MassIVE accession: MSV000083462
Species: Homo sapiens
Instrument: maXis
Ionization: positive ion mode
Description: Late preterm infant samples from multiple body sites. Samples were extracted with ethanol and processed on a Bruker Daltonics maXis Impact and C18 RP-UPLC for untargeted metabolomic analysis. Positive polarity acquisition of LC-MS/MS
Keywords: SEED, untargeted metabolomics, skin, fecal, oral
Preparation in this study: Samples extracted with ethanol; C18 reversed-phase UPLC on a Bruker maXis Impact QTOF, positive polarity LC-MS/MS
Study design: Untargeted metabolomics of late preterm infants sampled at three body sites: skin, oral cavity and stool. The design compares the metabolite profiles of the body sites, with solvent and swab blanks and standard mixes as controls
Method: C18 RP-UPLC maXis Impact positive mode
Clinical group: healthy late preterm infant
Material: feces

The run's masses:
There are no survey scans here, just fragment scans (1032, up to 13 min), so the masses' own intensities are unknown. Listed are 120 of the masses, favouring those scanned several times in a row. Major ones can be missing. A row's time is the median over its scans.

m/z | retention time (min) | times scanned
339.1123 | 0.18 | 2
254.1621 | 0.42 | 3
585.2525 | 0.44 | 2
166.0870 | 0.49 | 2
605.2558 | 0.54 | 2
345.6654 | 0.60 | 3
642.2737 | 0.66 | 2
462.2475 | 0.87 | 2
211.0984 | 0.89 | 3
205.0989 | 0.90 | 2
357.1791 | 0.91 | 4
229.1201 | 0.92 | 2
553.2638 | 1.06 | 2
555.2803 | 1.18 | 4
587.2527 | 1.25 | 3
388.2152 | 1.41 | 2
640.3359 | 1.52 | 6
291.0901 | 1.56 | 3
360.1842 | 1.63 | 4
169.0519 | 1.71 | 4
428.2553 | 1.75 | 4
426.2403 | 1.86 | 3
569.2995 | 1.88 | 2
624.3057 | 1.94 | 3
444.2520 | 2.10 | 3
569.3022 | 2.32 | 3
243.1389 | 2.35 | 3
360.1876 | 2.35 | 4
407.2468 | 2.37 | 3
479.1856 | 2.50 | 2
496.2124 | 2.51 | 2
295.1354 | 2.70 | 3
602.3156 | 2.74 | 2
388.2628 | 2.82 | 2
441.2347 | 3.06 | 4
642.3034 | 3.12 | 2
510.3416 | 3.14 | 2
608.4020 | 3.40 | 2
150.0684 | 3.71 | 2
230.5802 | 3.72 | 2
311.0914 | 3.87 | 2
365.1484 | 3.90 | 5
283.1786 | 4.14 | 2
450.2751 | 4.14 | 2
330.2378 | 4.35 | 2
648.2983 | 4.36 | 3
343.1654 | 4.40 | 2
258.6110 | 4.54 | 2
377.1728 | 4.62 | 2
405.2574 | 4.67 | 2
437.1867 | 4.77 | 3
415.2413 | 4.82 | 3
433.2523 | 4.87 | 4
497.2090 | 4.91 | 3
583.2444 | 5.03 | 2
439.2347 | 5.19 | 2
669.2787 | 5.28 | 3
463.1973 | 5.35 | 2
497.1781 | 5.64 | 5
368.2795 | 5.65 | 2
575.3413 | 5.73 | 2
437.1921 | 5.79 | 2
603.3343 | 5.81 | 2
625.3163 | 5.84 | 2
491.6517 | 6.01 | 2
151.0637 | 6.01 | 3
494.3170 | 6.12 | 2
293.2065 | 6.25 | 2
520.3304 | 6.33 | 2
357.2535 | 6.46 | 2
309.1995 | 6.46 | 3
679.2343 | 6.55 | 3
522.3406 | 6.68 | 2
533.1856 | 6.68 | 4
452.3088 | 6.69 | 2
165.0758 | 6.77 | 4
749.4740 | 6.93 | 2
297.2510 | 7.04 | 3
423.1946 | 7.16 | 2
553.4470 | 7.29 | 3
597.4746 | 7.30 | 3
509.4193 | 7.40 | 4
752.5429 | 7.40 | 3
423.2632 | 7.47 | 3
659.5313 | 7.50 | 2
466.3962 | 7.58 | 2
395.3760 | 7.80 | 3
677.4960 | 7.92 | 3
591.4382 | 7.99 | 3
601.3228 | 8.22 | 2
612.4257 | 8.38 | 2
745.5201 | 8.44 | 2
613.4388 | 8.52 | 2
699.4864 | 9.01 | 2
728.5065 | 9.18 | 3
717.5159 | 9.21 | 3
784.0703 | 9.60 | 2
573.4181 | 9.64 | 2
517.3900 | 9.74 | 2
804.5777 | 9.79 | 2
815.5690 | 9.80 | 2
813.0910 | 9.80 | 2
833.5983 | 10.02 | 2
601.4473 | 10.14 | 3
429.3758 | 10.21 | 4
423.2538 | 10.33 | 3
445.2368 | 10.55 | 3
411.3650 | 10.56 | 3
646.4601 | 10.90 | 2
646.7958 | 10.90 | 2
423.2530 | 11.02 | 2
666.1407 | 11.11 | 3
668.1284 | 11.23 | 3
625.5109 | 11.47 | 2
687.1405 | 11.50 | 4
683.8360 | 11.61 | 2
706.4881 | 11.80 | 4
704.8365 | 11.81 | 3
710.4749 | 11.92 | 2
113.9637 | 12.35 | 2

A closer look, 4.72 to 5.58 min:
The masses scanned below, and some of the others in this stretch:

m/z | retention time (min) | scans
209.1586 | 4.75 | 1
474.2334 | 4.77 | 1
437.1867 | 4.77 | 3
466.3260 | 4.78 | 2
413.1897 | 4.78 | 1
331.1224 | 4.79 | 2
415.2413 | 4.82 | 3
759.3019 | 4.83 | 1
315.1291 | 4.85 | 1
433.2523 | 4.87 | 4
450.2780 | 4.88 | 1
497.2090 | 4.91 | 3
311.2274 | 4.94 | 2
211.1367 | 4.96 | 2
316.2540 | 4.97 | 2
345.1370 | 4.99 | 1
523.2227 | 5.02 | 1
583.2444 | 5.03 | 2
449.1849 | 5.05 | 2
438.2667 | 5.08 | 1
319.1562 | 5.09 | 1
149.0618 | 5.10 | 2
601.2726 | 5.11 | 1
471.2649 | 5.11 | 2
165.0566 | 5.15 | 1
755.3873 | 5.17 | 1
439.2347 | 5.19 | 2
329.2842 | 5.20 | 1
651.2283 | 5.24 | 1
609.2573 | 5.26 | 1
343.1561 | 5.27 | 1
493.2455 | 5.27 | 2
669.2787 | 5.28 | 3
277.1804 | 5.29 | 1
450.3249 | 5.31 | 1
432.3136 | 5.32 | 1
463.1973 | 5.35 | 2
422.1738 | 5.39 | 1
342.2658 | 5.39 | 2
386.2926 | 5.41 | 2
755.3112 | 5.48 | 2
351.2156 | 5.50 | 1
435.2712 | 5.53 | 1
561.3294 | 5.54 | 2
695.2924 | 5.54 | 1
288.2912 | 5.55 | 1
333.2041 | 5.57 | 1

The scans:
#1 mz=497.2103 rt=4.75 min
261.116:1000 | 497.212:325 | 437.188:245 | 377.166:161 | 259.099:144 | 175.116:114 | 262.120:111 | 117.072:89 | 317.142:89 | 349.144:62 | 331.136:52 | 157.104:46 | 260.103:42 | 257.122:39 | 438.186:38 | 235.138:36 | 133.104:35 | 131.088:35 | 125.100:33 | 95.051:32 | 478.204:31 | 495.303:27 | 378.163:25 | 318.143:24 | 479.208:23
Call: Neutral losses: C2H4O2 to 437.188. Candidate ion formulas, none certain: C27H33N2O5S+ 0.11. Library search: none.

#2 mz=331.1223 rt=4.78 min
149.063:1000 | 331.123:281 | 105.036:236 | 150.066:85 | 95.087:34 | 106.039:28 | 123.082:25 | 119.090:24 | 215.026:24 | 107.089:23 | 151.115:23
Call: Tentative composition C18H19O6+. This scan alone may not settle the call. Some main peaks are unassigned, so the spectrum may be mixed.

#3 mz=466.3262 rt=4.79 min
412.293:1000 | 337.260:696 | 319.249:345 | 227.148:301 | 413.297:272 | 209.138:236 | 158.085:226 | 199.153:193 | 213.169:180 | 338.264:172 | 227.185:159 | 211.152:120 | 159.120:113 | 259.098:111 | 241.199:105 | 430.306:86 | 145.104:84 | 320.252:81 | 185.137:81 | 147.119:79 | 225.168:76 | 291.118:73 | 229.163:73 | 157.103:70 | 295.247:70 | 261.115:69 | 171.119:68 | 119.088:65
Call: Neutral losses: 3 H2O to 412.293. No confident formula. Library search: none.

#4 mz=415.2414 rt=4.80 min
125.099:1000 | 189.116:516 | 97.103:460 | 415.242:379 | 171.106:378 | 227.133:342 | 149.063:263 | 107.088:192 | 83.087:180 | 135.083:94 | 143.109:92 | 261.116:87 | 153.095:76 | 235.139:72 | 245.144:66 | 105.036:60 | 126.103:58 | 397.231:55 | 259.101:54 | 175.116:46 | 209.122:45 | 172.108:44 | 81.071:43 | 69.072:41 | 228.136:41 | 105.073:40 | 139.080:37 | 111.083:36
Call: Small ions: 143.109 C8H15O2+, 97.103 C7H13+, 83.087 C6H11+. No confident formula. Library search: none.

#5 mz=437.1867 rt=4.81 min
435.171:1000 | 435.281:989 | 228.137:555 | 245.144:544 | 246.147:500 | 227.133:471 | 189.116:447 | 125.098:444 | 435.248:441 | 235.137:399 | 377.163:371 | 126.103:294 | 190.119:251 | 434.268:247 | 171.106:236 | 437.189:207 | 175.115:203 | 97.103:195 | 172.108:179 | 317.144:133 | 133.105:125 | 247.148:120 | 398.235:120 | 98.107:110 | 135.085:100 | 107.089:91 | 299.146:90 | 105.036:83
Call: Neutral losses: C2H4O2 to 377.163. Small ions: 125.098 C8H13O+, 97.103 C7H13+. No confident formula. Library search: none.

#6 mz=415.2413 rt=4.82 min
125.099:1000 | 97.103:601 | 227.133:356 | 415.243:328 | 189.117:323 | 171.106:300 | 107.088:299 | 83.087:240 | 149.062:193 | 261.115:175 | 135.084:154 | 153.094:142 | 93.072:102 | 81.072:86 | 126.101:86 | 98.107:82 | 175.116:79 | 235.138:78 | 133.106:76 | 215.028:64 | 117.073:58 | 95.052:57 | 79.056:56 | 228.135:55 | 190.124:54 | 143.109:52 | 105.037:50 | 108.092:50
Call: Small ions: 97.103 C7H13+, 93.072 C7H9+, 83.087 C6H11+, 81.072 C6H9+, 79.056 C6H7+. No confident formula. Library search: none.

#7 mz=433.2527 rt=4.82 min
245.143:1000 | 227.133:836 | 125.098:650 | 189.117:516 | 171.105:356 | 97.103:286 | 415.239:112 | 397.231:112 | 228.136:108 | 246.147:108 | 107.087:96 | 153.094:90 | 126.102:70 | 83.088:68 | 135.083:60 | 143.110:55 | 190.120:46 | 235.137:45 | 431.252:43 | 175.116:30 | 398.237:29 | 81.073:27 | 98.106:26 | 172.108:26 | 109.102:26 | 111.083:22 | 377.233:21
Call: Neutral losses: H2O to 415.239, 2 H2O to 397.231. Small ions: 107.087 C8H11+, 97.103 C7H13+. No confident formula. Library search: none.

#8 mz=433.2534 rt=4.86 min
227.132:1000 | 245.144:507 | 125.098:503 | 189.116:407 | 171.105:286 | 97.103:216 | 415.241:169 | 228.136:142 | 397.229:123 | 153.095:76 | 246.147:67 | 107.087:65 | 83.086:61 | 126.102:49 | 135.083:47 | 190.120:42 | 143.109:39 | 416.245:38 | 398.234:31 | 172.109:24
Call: Neutral losses: H2O to 415.241, 2 H2O to 397.229. Small ions: 107.087 C8H11+, 97.103 C7H13+, 83.086 C6H11+. No confident formula. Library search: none.

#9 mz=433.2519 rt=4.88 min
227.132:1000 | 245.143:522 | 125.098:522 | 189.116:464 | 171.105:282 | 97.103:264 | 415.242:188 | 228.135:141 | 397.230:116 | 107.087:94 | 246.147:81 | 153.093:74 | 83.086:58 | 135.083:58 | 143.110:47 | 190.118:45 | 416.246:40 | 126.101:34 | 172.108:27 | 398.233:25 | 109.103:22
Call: Neutral losses: H2O to 415.242, 2 H2O to 397.230. Small ions: 107.087 C8H11+, 97.103 C7H13+, 83.086 C6H11+. No confident formula. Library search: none.

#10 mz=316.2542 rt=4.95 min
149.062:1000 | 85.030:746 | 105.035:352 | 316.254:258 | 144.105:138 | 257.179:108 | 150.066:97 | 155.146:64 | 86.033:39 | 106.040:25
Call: Neutral losses: C3H9N to 257.179. Small ions: 85.030 C4H5O2+. No confident formula. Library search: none.

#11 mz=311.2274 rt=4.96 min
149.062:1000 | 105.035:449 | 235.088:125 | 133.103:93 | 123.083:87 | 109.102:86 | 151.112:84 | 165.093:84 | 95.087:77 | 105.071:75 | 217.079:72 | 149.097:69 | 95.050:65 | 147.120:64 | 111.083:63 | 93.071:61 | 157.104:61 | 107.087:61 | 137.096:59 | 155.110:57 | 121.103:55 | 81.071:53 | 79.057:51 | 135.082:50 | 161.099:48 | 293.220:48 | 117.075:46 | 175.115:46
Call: Small ions: 121.103 C9H13+, 109.102 C8H13+, 107.087 C8H11+, 95.087 C7H11+, 93.071 C7H9+, 81.071 C6H9+. No confident formula. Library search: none.

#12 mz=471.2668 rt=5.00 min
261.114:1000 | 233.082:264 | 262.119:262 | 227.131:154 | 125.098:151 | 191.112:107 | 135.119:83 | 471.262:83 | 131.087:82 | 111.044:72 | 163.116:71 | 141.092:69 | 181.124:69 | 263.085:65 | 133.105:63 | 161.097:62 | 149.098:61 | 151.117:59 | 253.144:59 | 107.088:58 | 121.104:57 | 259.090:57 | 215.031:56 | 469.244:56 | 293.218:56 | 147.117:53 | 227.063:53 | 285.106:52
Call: Small ions: 125.098 C8H13O+, 107.088 C8H11+. No confident formula. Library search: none.

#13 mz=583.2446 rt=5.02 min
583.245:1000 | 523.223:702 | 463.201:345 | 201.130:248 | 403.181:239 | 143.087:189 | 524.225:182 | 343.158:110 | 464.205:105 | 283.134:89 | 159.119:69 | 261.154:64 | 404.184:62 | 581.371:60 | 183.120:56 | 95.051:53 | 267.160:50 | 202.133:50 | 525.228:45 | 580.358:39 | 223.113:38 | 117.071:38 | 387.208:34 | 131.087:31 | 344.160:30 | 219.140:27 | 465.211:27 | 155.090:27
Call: Neutral losses: C2H4O2 to 523.223, C6H12O6 to 403.181. Small ions: 95.051 C6H7O+. Candidate ion formulas, none certain: C26H39N4O9S+ 0.31. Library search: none.

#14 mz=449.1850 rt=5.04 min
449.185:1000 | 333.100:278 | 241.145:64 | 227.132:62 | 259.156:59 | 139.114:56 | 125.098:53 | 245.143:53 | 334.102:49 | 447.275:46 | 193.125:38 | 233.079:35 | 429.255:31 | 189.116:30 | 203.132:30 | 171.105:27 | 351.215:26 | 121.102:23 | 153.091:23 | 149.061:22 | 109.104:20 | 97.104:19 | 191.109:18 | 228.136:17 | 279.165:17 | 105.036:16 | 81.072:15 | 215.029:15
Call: Small ions: 139.114 C9H15O+, 125.098 C8H13O+, 121.102 C9H13+. No confident formula. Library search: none.

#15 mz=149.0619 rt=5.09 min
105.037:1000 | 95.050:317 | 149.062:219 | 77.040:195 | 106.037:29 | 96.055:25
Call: Candidate ion formulas, none certain: C6H13O2S+ 0.24. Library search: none.

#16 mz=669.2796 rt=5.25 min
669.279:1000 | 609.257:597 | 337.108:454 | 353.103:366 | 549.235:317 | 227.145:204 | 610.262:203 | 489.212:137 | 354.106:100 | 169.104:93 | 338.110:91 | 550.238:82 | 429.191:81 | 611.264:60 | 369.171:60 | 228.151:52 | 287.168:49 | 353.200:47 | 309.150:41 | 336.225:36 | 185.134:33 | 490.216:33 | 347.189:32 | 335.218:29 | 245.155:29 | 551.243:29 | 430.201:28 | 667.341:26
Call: Tentative composition C30H46NaO15+.
Annotated peaks:
185.134: C14H17+
227.145: C16H19O+
245.155: C16H21O2+
287.168: C18H23O3+
335.218: C18H32NaO4+
347.189: C20H27O5+
353.200: C19H29O6+
369.171: C20H26NaO5+
429.191: C22H30NaO7+
489.212: C24H34NaO9+
669.279: C30H46NaO15+ (precursor)

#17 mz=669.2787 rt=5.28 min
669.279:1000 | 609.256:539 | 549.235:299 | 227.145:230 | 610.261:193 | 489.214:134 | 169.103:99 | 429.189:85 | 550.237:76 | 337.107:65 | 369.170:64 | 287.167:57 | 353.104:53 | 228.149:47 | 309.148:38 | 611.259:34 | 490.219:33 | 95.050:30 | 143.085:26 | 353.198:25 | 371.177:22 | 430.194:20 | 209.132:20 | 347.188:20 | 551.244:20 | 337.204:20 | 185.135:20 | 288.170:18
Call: Tentative composition C30H46NaO15+.
Annotated peaks:
95.050: C6H7O+
169.103: C13H13+
227.145: C16H19O+
287.167: C18H23O3+
369.170: C20H26NaO5+
429.189: C22H30NaO7+
489.214: C24H34NaO9+
669.279: C30H46NaO15+ (precursor)

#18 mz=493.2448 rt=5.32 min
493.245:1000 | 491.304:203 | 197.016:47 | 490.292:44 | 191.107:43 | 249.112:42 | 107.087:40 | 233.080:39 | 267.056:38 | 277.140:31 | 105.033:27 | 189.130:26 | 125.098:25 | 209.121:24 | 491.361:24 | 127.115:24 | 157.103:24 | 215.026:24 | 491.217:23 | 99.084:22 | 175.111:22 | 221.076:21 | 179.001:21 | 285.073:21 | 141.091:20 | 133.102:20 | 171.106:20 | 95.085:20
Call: Tentative composition C24H38NaO9+. This scan alone may not settle the call.

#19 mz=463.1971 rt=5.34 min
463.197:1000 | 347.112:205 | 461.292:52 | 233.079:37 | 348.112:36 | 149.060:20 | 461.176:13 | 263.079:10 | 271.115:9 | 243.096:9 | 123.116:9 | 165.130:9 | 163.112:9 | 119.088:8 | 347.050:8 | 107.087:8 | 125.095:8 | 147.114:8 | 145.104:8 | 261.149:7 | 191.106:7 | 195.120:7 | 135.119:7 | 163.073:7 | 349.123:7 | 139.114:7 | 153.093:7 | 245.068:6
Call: Tentative composition C22H32NaO9+.
Annotated peaks:
149.060: C9H9O2+
163.112: C11H15O+
165.130: C11H17O+
263.079: C10H15O8+
347.112: C16H20NaO7+
463.197: C22H32NaO9+ (precursor)

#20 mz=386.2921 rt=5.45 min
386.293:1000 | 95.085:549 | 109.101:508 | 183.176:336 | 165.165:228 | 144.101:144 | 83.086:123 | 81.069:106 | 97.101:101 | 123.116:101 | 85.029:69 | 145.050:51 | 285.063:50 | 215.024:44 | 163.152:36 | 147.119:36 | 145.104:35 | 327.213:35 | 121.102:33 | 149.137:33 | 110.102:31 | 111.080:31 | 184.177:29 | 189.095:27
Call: Likely formula C21H39NO5 ([M+H]+, ion C21H40NO5+).
Annotated peaks:
81.069: C6H9+
83.086: C6H11+
85.029: C4H5O2+
95.085: C7H11+
97.101: C7H13+
109.101: C8H13+
111.080: C7H11O+
121.102: C9H13+
123.116: C9H15+
144.101: C7H14NO2+
145.050: C6H9O4+
147.119: C11H15+
165.165: C12H21+
183.176: C12H23O+
386.293: C21H40NO5+ (precursor)

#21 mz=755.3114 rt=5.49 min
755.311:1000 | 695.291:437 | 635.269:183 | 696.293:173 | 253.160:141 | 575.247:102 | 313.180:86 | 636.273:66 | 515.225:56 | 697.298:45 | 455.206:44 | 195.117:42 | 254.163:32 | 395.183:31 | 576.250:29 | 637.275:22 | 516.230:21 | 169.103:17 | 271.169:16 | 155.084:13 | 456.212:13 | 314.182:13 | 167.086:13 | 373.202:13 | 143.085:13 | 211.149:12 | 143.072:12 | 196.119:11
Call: Neutral losses: C2H4O2 to 695.291, C6H12O6 to 575.247. No confident formula. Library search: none.

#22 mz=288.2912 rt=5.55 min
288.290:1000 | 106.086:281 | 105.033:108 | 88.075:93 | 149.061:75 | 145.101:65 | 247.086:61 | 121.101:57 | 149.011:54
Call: Tentative composition C17H38NO2+.
Annotated peaks:
88.075: C4H10NO+
106.086: C4H12NO2+
121.101: C9H13+
288.290: C17H38NO2+ (precursor)

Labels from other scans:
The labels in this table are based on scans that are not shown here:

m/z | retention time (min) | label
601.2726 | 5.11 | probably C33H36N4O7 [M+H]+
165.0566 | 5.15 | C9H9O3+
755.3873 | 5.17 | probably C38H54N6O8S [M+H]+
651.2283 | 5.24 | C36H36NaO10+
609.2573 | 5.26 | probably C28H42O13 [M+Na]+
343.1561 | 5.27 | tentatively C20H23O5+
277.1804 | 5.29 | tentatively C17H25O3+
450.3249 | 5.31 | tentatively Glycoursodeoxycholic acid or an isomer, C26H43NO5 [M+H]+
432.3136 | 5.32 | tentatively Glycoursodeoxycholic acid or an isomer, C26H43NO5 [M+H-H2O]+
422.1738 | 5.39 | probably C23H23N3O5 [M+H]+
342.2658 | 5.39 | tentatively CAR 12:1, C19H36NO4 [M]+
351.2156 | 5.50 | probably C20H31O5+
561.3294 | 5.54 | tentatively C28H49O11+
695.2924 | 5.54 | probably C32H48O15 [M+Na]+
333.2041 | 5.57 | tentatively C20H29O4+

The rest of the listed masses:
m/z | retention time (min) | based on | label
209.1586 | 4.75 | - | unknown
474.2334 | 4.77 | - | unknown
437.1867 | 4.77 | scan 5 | unknown
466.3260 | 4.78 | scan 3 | unknown
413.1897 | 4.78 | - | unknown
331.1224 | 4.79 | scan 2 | tentatively C18H19O6+ (the spectrum may be mixed)
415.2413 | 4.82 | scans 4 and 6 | unknown
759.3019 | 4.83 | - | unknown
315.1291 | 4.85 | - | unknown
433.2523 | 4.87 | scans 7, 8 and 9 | unknown
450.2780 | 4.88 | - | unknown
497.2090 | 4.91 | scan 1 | unknown
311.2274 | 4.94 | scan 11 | unknown
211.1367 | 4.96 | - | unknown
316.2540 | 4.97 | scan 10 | unknown
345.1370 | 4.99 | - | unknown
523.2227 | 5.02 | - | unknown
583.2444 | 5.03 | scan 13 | unknown
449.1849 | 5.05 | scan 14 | unknown
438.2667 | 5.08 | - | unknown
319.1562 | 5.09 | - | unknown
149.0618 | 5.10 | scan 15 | unknown
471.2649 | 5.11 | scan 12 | unknown
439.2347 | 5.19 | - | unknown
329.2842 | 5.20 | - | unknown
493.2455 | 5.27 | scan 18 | tentatively C24H38NaO9+
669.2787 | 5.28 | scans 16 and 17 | tentatively C30H46NaO15+
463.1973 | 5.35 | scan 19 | tentatively C22H32NaO9+
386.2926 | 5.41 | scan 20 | probably C21H39NO5 [M+H]+
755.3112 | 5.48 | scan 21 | unknown
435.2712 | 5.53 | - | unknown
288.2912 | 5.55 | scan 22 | tentatively C17H38NO2+